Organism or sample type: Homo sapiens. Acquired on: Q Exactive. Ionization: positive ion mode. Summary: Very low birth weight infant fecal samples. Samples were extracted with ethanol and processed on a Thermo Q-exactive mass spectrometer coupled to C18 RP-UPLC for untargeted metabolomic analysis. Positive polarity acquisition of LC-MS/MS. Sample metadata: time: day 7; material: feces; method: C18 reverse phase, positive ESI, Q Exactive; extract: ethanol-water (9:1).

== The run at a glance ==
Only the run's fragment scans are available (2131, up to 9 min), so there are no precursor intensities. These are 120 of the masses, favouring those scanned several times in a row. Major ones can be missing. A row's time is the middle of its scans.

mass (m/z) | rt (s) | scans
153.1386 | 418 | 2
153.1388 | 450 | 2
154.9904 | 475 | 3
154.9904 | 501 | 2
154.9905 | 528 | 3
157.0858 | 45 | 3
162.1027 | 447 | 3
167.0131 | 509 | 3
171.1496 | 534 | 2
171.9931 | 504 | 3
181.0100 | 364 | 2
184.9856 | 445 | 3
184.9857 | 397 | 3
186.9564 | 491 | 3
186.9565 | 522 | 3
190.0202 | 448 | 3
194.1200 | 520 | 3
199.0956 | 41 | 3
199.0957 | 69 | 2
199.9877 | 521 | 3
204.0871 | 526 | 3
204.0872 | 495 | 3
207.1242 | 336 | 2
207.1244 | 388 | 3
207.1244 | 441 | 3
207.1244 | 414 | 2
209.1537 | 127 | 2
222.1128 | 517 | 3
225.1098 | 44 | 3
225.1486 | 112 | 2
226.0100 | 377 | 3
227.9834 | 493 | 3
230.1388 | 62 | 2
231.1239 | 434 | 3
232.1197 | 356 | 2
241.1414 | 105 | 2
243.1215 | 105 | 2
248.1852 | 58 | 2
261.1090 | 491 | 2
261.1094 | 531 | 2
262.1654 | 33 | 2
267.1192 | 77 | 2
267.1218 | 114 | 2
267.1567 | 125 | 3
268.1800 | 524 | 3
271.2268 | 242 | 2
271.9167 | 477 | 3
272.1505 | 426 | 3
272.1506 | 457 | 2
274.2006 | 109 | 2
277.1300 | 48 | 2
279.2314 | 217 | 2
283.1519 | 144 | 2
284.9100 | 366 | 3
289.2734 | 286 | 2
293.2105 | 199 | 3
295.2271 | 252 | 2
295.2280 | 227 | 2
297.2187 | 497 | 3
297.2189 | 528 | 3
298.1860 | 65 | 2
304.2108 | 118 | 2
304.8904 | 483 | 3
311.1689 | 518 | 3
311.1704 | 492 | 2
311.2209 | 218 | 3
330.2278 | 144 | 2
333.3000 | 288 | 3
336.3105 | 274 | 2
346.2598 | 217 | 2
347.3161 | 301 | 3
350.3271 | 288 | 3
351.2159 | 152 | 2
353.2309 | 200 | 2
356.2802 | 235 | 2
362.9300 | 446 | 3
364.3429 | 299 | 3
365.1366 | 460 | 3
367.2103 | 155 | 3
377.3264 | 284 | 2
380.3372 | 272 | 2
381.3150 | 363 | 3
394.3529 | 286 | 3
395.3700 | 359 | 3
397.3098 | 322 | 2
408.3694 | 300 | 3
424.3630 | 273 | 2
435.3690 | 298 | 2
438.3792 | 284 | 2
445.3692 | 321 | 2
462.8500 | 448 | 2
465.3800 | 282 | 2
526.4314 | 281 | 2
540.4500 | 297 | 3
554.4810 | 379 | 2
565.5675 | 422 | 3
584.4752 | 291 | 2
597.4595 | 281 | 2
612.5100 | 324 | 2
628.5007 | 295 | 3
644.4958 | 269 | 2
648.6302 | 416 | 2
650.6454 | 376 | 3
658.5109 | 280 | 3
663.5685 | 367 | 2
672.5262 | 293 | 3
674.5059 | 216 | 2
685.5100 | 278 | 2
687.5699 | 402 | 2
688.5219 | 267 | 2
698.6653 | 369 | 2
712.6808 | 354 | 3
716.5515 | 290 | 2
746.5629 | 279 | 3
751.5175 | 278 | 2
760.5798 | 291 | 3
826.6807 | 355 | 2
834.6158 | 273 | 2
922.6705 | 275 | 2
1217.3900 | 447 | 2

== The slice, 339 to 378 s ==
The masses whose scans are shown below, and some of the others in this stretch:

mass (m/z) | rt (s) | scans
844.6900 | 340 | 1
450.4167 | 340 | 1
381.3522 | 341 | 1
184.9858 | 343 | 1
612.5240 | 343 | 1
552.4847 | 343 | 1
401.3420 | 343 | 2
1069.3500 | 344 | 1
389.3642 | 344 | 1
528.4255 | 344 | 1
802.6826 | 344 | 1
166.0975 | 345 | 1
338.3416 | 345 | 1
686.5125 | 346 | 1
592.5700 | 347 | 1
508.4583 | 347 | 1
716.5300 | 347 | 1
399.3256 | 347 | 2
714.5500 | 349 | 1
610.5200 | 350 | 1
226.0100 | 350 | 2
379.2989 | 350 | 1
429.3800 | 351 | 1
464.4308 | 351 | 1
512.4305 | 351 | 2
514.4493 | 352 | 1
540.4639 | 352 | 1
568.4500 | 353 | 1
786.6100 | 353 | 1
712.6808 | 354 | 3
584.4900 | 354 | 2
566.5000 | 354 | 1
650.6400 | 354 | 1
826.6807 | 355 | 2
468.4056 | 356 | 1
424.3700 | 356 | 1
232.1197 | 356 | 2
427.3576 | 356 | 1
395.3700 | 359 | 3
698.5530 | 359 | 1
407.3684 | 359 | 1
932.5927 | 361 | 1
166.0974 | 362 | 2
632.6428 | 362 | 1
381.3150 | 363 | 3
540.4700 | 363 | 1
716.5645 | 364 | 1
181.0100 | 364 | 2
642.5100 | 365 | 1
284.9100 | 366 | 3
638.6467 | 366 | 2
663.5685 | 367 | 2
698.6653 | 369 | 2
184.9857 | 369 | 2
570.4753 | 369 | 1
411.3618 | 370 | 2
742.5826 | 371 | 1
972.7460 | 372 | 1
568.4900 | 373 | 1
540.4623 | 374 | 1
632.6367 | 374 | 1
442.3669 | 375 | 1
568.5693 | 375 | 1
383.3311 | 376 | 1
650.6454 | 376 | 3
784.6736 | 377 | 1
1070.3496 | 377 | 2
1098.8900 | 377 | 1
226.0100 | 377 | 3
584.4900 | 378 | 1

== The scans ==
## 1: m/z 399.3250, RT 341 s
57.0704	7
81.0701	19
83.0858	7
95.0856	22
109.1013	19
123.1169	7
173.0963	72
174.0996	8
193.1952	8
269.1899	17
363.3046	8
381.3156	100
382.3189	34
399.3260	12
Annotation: Likely formula C27H42O2 ([M+H]+, ion C27H43O2+). Confidence 0.74. Likely class: Steroids and steroid derivatives.
Peak assignments:
- m/z 57.0704 C4H9+
- m/z 81.0701 C6H9+
- m/z 83.0858 C6H11+
- m/z 95.0856 C7H11+
- m/z 109.1013 C8H13+
- m/z 123.1169 C9H15+
- m/z 173.0963 C12H13O+
- m/z 193.1952 C14H25+
- m/z 269.1899 C19H25O+
- m/z 363.3046 C27H39+ (2 H2O lost)
- m/z 381.3156 C27H41O+ (H2O lost)
- m/z 399.3260 C27H43O2+ (precursor)
Structure candidates for C27H42O2 [M+H]+, most likely first:
- CC(C)CCCC(C)C1CCC2C3=C(CCC21C)C1(C)CCC(O)CC1=CC3=O, p=0.11
- CC(C)CCCC(C)C1CCC2C3C=CC4=CC(=O)C(O)CC4(C)C3CCC12C, p=0.03
- other, p=0.86

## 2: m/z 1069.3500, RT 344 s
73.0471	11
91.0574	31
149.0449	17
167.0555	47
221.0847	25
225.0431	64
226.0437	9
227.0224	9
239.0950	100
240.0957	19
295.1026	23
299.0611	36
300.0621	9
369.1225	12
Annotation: Likely siloxane background ion. Confidence 0.95.

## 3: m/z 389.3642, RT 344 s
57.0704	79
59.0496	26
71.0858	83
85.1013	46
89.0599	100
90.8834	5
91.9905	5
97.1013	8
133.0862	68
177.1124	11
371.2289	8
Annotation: [M+H]+ of C23H48O4; probably 2-[2-(2-heptadecoxyethoxy)ethoxy]ethanol, CCCCCCCCCCCCCCCCCOCCOCCOCCO or a near isomer. Confidence 0.70.
Peak assignments:
- m/z 57.0704 C4H9+
- m/z 59.0496 C3H7O+
- m/z 71.0858 C5H11+
- m/z 85.1013 C6H13+
- m/z 97.1013 C7H13+

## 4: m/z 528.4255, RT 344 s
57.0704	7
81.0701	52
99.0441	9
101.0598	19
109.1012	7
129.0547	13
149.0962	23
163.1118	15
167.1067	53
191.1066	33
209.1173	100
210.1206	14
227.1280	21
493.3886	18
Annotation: Likely formula C30H54O6 ([M+NH4]+, ion C30H58NO6+). Confidence 0.96.
Peak assignments:
- m/z 57.0704 C4H9+
- m/z 81.0701 C6H9+
- m/z 99.0441 C5H7O2+
- m/z 101.0598 C5H9O2+
- m/z 109.1012 C8H13+
- m/z 129.0547 C6H9O3+
- m/z 149.0962 C10H13O+
- m/z 163.1118 C11H15O+
- m/z 167.1067 C10H15O2+
- m/z 191.1066 C12H15O2+
- m/z 209.1173 C12H17O3+
- m/z 227.1280 C12H19O4+
- m/z 493.3886 C30H53O5+ (H2O + NH3 lost)

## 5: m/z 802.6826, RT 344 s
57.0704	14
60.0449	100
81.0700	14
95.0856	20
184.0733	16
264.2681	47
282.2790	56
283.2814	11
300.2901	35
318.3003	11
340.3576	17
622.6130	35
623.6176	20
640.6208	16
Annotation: Likely formula C46H91NO9 ([M+H]+, ion C46H92NO9+). Confidence 0.96. Likely class: Fatty Acyls.
Peak assignments:
- m/z 57.0704 C4H9+
- m/z 60.0449 C2H6NO+
- m/z 81.0700 C6H9+
- m/z 95.0856 C7H11+
- m/z 264.2681 C18H34N+
- m/z 282.2790 C18H36NO+
- m/z 300.2901 C18H38NO2+
- m/z 318.3003 C18H40NO3+
- m/z 340.3576 C22H46NO+
- m/z 622.6130 C40H80NO3+

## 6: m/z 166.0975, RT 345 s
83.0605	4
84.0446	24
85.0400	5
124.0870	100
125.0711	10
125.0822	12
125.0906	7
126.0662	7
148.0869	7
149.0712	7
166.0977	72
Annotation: The ion is C8H12N3O+. Confidence 0.99.
Peak assignments:
- m/z 83.0605 C4H7N2+ (C4H5NO lost)
- m/z 84.0446 C4H6NO+ (C4H6N2 lost)
- m/z 85.0400 C3H5N2O+ (C5H7N lost)
- m/z 124.0870 C6H10N3+ (C2H2O lost)
- m/z 125.0711 C6H9N2O+ (C2H3N lost)
- m/z 126.0662 C5H8N3O+ (C3H4 lost)
- m/z 148.0869 C8H10N3+ (H2O lost)
- m/z 149.0712 C8H9N2O+ (NH3 lost)
- m/z 166.0977 C8H12N3O+ (precursor)

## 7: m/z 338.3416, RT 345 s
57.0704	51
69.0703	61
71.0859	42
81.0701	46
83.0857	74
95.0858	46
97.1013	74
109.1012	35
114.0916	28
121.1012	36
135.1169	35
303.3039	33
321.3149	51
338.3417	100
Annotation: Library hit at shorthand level: FA 22:1 amide | C22H43NO | [M+H]+. Compound class: fatty acid amide.
Peak assignments:
- m/z 57.0704 C4H9+
- m/z 69.0703 C5H9+
- m/z 71.0859 C5H11+
- m/z 81.0701 C6H9+
- m/z 83.0857 C6H11+
- m/z 95.0858 C7H11+
- m/z 97.1013 C7H13+
- m/z 109.1012 C8H13+
- m/z 114.0916 C6H12NO+
- m/z 121.1012 C9H13+
- m/z 135.1169 C10H15+
- m/z 303.3039 C22H39+ (H2O + NH3 lost)
- m/z 321.3149 C22H41O+ (NH3 lost)
- m/z 338.3417 C22H44NO+ (precursor)

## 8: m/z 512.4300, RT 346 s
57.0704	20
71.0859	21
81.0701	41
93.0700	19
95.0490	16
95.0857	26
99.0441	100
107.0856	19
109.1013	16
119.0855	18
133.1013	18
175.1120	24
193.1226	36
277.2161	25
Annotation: Likely formula C30H54O5 ([M+NH4]+, ion C30H58NO5+). A better scan would help confirm this. Confidence 0.70.
Peak assignments:
- m/z 57.0704 C4H9+
- m/z 71.0859 C5H11+
- m/z 81.0701 C6H9+
- m/z 93.0700 C7H9+
- m/z 95.0490 C6H7O+
- m/z 95.0857 C7H11+
- m/z 99.0441 C5H7O2+
- m/z 107.0856 C8H11+
- m/z 109.1013 C8H13+
- m/z 119.0855 C9H11+
- m/z 133.1013 C10H13+
- m/z 175.1120 C12H15O+
- m/z 193.1226 C12H17O2+
- m/z 277.2161 C18H29O2+

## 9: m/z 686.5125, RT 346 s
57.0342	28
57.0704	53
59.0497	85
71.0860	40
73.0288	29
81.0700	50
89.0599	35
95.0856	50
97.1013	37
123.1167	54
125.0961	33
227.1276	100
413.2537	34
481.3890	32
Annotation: Fragments with one fitting formula: 123.1167 C9H15+, 97.1013 C7H13+, 95.0856 C7H11+, 89.0599 C4H9O2+, 81.0700 C6H9+, 73.0288 C3H5O2+, 71.0860 C5H11+, 59.0497 C3H7O+, 57.0704 C4H9+, 57.0342 C3H5O+. Often a marker: 89.0599 (polyethylene glycol unit); isomers are possible. Formula: undetermined. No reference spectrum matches.

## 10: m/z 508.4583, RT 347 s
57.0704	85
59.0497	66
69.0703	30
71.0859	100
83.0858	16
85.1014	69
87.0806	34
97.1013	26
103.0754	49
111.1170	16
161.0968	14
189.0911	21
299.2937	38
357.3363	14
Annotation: Likely formula C28H58O6 ([M+NH4]+, ion C28H62NO6+). Confidence 0.89.
Peak assignments:
- m/z 57.0704 C4H9+
- m/z 59.0497 C3H7O+
- m/z 69.0703 C5H9+
- m/z 71.0859 C5H11+
- m/z 83.0858 C6H11+
- m/z 85.1014 C6H13+
- m/z 87.0806 C5H11O+
- m/z 97.1013 C7H13+
- m/z 103.0754 C5H11O2+
- m/z 111.1170 C8H15+
- m/z 161.0968 C11H13O+
Structure candidates for C28H58O6 [M+NH4]+, most likely first:
- CCCCCCCCCCCCCOCC(C)OCC(C)OCC(C)OCC(C)OCC(C)O (in silico), p=0.09
- CCCCCCCCCCCCCCCCOCC(C)OCC(C)OCCOCCOCCO (in silico), p=0.04
- other, p=0.87

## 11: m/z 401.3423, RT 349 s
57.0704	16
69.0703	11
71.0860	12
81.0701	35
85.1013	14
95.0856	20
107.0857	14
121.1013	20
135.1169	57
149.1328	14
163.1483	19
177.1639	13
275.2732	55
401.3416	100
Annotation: The ion is C27H45O2+. Confidence 1.00.
Peak assignments:
- m/z 57.0704 C4H9+
- m/z 69.0703 C5H9+
- m/z 71.0860 C5H11+
- m/z 81.0701 C6H9+
- m/z 85.1013 C6H13+
- m/z 95.0856 C7H11+
- m/z 107.0857 C8H11+
- m/z 121.1013 C9H13+
- m/z 135.1169 C10H15+
- m/z 149.1328 C11H17+
- m/z 163.1483 C12H19+
- m/z 177.1639 C13H21+
- m/z 275.2732 C20H35+
- m/z 401.3416 C27H45O2+ (precursor)

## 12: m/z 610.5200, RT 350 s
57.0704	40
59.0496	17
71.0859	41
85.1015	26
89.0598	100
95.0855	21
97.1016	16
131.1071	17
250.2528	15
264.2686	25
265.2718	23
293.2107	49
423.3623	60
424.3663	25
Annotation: Ranked ion formulas (unconfirmed): C40H68NO3+ 0.80. If C40H68NO3+: fragments: 423.3623 C30H47O+, 293.2107 C18H29O3+, 264.2686 C18H34N+, 250.2528 C17H32N+, 131.1071 C7H15O2+, 97.1016 C7H13+, 95.0855 C7H11+, 85.1015 C6H13+, 71.0859 C5H11+, 59.0496 C3H7O+, 57.0704 C4H9+. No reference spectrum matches.

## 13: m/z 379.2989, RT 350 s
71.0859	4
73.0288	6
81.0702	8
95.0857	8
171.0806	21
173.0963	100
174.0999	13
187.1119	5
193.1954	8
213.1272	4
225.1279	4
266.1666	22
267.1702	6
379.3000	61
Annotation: The ion is C27H39O+. Confidence 0.91. Likely class: Steroids and steroid derivatives.
Peak assignments:
- m/z 81.0702 C6H9+
- m/z 95.0857 C7H11+
- m/z 171.0806 C12H11O+
- m/z 173.0963 C12H13O+
- m/z 187.1119 C13H15O+
- m/z 193.1954 C14H25+
- m/z 225.1279 C16H17O+
- m/z 266.1666 C19H22O+•
- m/z 379.3000 C27H39O+ (precursor)

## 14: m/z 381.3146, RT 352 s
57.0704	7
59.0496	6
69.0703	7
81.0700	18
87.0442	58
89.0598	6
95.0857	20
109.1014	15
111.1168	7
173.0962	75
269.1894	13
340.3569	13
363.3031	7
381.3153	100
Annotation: The ion is C27H41O+. This ion alone may not settle the call. Confidence 0.96.
Peak assignments:
- m/z 57.0704 C4H9+
- m/z 59.0496 C3H7O+
- m/z 69.0703 C5H9+
- m/z 81.0700 C6H9+
- m/z 95.0857 C7H11+
- m/z 109.1014 C8H13+
- m/z 111.1168 C8H15+
- m/z 173.0962 C12H13O+
- m/z 269.1894 C19H25O+
- m/z 363.3031 C27H39+ (H2O lost)
- m/z 381.3153 C27H41O+ (precursor)

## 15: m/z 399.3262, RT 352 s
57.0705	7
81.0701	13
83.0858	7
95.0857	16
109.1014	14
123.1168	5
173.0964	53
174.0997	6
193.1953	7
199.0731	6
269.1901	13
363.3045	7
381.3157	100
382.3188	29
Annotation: Likely formula C27H42O2 ([M+H]+, ion C27H43O2+). Confidence 0.73. Likely class: Steroids and steroid derivatives.
Peak assignments:
- m/z 57.0705 C4H9+
- m/z 81.0701 C6H9+
- m/z 83.0858 C6H11+
- m/z 95.0857 C7H11+
- m/z 109.1014 C8H13+
- m/z 123.1168 C9H15+
- m/z 173.0964 C12H13O+
- m/z 193.1953 C14H25+
- m/z 269.1901 C19H25O+
- m/z 363.3045 C27H39+ (2 H2O lost)
- m/z 381.3157 C27H41O+ (H2O lost)
Structure candidates for C27H42O2 [M+H]+, most likely first:
- CC(C)CCCC(C)C1CCC2C3=C(CCC21C)C1(C)CCC(O)CC1=CC3=O, p=0.11
- CC(C)CCCC(C)C1CCC2C3C=CC4=CC(=O)C(O)CC4(C)C3CCC12C, p=0.03
- other, p=0.86

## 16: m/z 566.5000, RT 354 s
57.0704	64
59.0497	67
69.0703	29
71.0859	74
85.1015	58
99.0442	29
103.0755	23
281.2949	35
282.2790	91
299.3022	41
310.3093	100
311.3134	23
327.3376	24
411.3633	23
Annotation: Tentative composition C31H68NO7+. Confidence 0.57.
Peak assignments:
- m/z 57.0704 C4H9+
- m/z 59.0497 C3H7O+
- m/z 69.0703 C5H9+
- m/z 71.0859 C5H11+
- m/z 85.1015 C6H13+
- m/z 99.0442 C5H7O2+
- m/z 103.0755 C5H11O2+
- m/z 282.2790 C18H36NO+
- m/z 310.3093 C20H40NO+

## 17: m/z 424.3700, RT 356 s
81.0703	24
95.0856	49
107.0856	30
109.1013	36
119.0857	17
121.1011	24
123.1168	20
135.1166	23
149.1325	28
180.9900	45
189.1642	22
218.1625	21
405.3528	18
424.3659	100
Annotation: Fragments with one fitting formula: 149.1325 C11H17+, 135.1166 C10H15+, 123.1168 C9H15+, 121.1011 C9H13+, 119.0857 C9H11+, 109.1013 C8H13+, 107.0856 C8H11+, 95.0856 C7H11+, 81.0703 C6H9+. Formula: undetermined. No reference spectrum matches.

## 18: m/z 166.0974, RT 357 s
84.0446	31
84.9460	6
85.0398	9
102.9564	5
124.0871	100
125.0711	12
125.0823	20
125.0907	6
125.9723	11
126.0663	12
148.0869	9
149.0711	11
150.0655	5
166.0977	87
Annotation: The ion is C8H12N3O+. Confidence 1.00.
Peak assignments:
- m/z 84.0446 C4H6NO+ (C4H6N2 lost)
- m/z 85.0398 C3H5N2O+ (C5H7N lost)
- m/z 124.0871 C6H10N3+ (C2H2O lost)
- m/z 125.0711 C6H9N2O+ (C2H3N lost)
- m/z 126.0663 C5H8N3O+ (C3H4 lost)
- m/z 148.0869 C8H10N3+ (H2O lost)
- m/z 149.0711 C8H9N2O+ (NH3 lost)
- m/z 150.0655 C7H8N3O+ (CH4 lost)
- m/z 166.0977 C8H12N3O+ (precursor)

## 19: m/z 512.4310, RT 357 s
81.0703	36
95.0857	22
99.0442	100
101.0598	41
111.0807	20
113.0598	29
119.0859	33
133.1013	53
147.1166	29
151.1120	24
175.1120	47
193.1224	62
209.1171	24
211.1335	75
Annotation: Tentative composition C30H58NO5+. Confidence 0.78.
Peak assignments:
- m/z 81.0703 C6H9+
- m/z 95.0857 C7H11+
- m/z 99.0442 C5H7O2+
- m/z 101.0598 C5H9O2+
- m/z 111.0807 C7H11O+
- m/z 113.0598 C6H9O2+
- m/z 119.0859 C9H11+
- m/z 133.1013 C10H13+
- m/z 147.1166 C11H15+
- m/z 151.1120 C10H15O+
- m/z 175.1120 C12H15O+
- m/z 193.1224 C12H17O2+
- m/z 209.1171 C12H17O3+
- m/z 211.1335 C12H19O3+

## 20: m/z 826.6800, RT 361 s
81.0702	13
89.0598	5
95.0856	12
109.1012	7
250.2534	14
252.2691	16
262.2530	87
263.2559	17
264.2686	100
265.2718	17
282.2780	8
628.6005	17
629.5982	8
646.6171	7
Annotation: Likely formula C48H91NO9 ([M+H]+, ion C48H92NO9+). Confidence 0.96. Likely class: Sphingolipids.
Peak assignments:
- m/z 81.0702 C6H9+
- m/z 95.0856 C7H11+
- m/z 109.1012 C8H13+
- m/z 250.2534 C17H32N+
- m/z 252.2691 C17H34N+
- m/z 262.2530 C18H32N+
- m/z 264.2686 C18H34N+
- m/z 282.2780 C18H36NO+
- m/z 646.6171 C42H80NO3+

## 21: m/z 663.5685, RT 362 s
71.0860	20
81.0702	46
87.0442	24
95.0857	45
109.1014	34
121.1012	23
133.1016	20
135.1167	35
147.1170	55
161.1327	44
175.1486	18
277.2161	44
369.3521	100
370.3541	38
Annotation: [M+H]+ of C45H74O3; a weak lead is CCCc1oc(CCCCCCCCC(=O)OC2CCC3(C)C(=CCC4C3CCC3(C)C(C(C)CCCC(C)C)CCC43)C2)c(C)c1C or something close to it. Confidence 0.52. Likely class: Steroids and steroid derivatives.
Peak assignments:
- m/z 71.0860 C5H11+
- m/z 81.0702 C6H9+
- m/z 87.0442 C4H7O2+
- m/z 95.0857 C7H11+
- m/z 109.1014 C8H13+
- m/z 121.1012 C9H13+
- m/z 133.1016 C10H13+
- m/z 135.1167 C10H15+
- m/z 147.1170 C11H15+
- m/z 161.1327 C12H17+
- m/z 175.1486 C13H19+
- m/z 277.2161 C18H29O2+
- m/z 369.3521 C27H45+

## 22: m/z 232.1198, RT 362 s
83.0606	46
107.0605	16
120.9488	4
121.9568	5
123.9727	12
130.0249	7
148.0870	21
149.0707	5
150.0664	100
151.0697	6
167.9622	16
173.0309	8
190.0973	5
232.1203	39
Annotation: Likely formula C11H13N5O ([M+H]+, ion C11H14N5O+). Confidence 0.84.
Peak assignments:
- m/z 83.0606 C4H7N2+
- m/z 107.0605 C6H7N2+
- m/z 148.0870 C8H10N3+ (C3H4N2O lost)
- m/z 149.0707 C8H9N2O+ (C3H5N3 lost)
- m/z 150.0664 C7H8N3O+ (C4H6N2 lost)
- m/z 190.0973 C10H12N3O+ (CH2N2 lost)
- m/z 232.1203 C11H14N5O+ (precursor)

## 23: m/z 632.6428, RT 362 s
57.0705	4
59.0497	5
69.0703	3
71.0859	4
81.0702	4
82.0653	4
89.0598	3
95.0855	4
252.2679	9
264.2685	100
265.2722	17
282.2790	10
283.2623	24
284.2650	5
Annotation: Ranked ion formulas (unconfirmed): C41H82N3O+ 0.09. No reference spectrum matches.

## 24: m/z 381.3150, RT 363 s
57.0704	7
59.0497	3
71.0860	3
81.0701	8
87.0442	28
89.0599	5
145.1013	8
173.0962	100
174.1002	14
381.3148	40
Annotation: Tentative composition C27H41O+. Confidence 0.60.
Peak assignments:
- m/z 57.0704 C4H9+
- m/z 81.0701 C6H9+
- m/z 145.1013 C11H13+
- m/z 173.0962 C12H13O+
- m/z 381.3148 C27H41O+ (precursor)
Structure candidates for C27H40O [M+H]+, most likely first:
- CC(C)CCCC(C)C1CCC2C3=C(CCC21C)C1(C)CCC(=O)C=C1C=C3 (in silico), p=0.14
- other, p=0.86

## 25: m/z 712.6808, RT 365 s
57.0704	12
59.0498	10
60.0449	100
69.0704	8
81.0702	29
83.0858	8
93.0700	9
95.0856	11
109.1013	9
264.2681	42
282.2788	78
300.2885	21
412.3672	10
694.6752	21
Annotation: Likely formula C44H89NO5 ([M+H]+, ion C44H90NO5+). Confidence 0.96. Likely class: Sphingolipids.
Peak assignments:
- m/z 57.0704 C4H9+
- m/z 59.0498 C3H7O+
- m/z 60.0449 C2H6NO+
- m/z 69.0704 C5H9+
- m/z 81.0702 C6H9+
- m/z 83.0858 C6H11+
- m/z 93.0700 C7H9+
- m/z 95.0856 C7H11+
- m/z 109.1013 C8H13+
- m/z 264.2681 C18H34N+
- m/z 282.2788 C18H36NO+
- m/z 300.2885 C18H38NO2+
- m/z 694.6752 C44H88NO4+ (H2O lost)

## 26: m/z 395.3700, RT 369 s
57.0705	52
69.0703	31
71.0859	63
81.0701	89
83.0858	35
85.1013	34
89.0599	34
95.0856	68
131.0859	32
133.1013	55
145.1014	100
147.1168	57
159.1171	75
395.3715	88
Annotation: Fragments with one fitting formula: 159.1171 C12H15+, 147.1168 C11H15+, 145.1014 C11H13+, 133.1013 C10H13+, 131.0859 C10H11+, 95.0856 C7H11+, 89.0599 C4H9O2+, 85.1013 C6H13+, 83.0858 C6H11+, 81.0701 C6H9+, 71.0859 C5H11+, 69.0703 C5H9+, 57.0705 C4H9+. Often a marker: 89.0599 (polyethylene glycol unit); isomers are possible. Formula: undetermined. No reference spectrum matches.

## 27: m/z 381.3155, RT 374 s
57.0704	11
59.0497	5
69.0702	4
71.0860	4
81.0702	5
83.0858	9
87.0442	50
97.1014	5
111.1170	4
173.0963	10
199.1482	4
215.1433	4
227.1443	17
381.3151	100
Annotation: Tentative composition C27H41O+. A better scan would help confirm this. Confidence 0.89.
Peak assignments:
- m/z 57.0704 C4H9+
- m/z 59.0497 C3H7O+
- m/z 69.0702 C5H9+
- m/z 71.0860 C5H11+
- m/z 81.0702 C6H9+
- m/z 83.0858 C6H11+
- m/z 97.1014 C7H13+
- m/z 111.1170 C8H15+
- m/z 173.0963 C12H13O+
- m/z 199.1482 C15H19+
- m/z 215.1433 C15H19O+
- m/z 227.1443 C16H19O+
- m/z 381.3151 C27H41O+ (precursor)
Structure candidates, most likely first:
- CC(C)CCCC(C)C1CCC2=C3C=CC4CC(=O)CCC4(C)C3=CCC21C as [M+H]+, p=0.18
- CC(C)CCCC(C)C1CCC2C3=C(CCC21C)C1(C)CCC(O)CC1=CC3=O as [M+H-H2O]+, p=0.03
- other, p=0.79

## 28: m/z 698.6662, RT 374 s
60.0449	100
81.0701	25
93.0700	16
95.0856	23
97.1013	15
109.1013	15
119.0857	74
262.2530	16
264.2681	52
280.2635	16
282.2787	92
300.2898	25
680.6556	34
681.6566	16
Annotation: The ion is C43H88NO5+. Confidence 1.00. Likely class: Sphingolipids.
Peak assignments:
- m/z 60.0449 C2H6NO+
- m/z 81.0701 C6H9+
- m/z 93.0700 C7H9+
- m/z 95.0856 C7H11+
- m/z 97.1013 C7H13+
- m/z 109.1013 C8H13+
- m/z 119.0857 C9H11+
- m/z 262.2530 C18H32N+
- m/z 264.2681 C18H34N+
- m/z 280.2635 C18H34NO+
- m/z 282.2787 C18H36NO+
- m/z 300.2898 C18H38NO2+
- m/z 680.6556 C43H86NO4+ (H2O lost)

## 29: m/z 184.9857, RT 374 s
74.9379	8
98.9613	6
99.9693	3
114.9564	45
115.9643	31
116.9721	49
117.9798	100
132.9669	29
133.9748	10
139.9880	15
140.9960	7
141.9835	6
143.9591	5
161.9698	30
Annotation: Likely inorganic or metal-containing ion. Confidence 0.80.

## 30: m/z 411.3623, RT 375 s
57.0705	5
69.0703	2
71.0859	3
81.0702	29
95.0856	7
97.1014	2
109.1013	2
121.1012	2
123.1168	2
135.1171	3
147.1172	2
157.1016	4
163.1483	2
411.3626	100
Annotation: The ion is C29H47O+. Confidence 1.00. Likely class: Steroids and steroid derivatives.
Peak assignments:
- m/z 57.0705 C4H9+
- m/z 69.0703 C5H9+
- m/z 71.0859 C5H11+
- m/z 81.0702 C6H9+
- m/z 95.0856 C7H11+
- m/z 97.1014 C7H13+
- m/z 109.1013 C8H13+
- m/z 121.1012 C9H13+
- m/z 123.1168 C9H15+
- m/z 135.1171 C10H15+
- m/z 147.1172 C11H15+
- m/z 157.1016 C12H13+
- m/z 163.1483 C12H19+
- m/z 411.3626 C29H47O+ (precursor)

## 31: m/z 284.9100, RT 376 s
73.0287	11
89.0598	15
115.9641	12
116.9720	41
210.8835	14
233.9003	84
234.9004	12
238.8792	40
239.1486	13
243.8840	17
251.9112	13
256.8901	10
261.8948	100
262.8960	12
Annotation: Likely inorganic or metal-containing ion. Confidence 0.80.

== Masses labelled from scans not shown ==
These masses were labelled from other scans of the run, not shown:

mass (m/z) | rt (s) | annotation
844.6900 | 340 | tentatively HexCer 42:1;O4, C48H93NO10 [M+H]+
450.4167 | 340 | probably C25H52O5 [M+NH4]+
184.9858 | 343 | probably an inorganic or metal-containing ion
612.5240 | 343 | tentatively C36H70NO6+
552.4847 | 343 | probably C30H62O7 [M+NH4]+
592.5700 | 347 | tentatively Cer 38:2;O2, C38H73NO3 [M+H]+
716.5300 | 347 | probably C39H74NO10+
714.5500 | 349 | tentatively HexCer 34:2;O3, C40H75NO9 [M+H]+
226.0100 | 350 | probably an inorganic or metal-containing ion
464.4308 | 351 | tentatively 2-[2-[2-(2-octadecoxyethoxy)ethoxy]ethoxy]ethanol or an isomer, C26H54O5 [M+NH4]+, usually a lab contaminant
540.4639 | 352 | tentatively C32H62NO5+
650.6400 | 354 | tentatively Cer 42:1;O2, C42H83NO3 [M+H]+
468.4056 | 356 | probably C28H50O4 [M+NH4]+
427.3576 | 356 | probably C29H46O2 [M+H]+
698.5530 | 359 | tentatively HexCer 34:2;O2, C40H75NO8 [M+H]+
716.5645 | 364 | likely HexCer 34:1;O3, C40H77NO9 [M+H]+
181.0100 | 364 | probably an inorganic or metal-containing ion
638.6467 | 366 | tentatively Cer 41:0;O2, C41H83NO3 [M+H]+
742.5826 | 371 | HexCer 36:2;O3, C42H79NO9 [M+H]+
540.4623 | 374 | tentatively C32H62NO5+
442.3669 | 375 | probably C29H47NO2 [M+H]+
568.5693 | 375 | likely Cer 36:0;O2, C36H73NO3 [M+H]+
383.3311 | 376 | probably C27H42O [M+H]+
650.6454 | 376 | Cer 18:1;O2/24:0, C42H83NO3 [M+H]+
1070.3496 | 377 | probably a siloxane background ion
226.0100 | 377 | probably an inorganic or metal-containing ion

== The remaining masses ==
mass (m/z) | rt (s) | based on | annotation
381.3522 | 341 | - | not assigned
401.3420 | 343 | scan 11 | C27H45O2+
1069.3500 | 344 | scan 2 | probably a siloxane background ion
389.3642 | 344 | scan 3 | likely 2-[2-(2-heptadecoxyethoxy)ethoxy]ethanol or an isomer, C23H48O4 [M+H]+, usually a lab contaminant
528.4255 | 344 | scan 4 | probably C30H54O6 [M+NH4]+
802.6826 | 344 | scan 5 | probably C46H91NO9 [M+H]+
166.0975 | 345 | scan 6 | C8H12N3O+
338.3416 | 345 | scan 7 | putatively FA 22:1 amide, C22H43NO [M+H]+, usually a lab contaminant
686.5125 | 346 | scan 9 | not assigned
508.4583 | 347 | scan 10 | probably C28H58O6 [M+NH4]+
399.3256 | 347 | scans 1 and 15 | probably C27H42O2 [M+H]+
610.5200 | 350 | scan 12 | not assigned
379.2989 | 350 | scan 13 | C27H39O+
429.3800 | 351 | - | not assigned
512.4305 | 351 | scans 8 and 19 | probably C30H54O5 [M+NH4]+
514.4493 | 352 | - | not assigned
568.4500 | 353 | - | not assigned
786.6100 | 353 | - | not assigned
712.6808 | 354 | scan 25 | probably C44H89NO5 [M+H]+
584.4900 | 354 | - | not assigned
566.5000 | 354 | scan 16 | tentatively C31H68NO7+
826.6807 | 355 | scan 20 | probably C48H91NO9 [M+H]+
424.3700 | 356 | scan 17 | not assigned
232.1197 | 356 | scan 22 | probably C11H13N5O [M+H]+
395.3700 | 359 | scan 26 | not assigned
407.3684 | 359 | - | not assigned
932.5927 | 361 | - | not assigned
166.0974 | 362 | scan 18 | C8H12N3O+
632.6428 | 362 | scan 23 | not assigned
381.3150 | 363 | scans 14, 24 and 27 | probably C27H41O+
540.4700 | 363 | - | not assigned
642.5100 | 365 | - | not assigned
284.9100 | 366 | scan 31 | probably an inorganic or metal-containing ion
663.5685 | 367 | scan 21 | tentatively CCCc1oc(CCCCCCCCC(=O)OC2CCC3(C)C(=CCC4C3CCC3(C)C(C(C)CCCC(C)C)CCC43)C2)c(C)c1C or an isomer, C45H74O3 [M+H]+
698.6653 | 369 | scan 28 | C43H88NO5+
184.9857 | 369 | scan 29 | probably an inorganic or metal-containing ion
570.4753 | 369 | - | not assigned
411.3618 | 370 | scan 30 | C29H47O+
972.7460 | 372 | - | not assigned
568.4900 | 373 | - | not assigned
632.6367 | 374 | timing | probably [M+H-H2O]+ of the molecule that gives 650.6454 (Cer 18:1;O2/24:0)
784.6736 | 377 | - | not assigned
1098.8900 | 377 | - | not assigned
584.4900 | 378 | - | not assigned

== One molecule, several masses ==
- At 376 s, 2 masses probably come from one molecule, Cer 18:1;O2/24:0 (C42H83NO3): 650.6454 [M+H]+ and 632.6367 [M+H-H2O]+.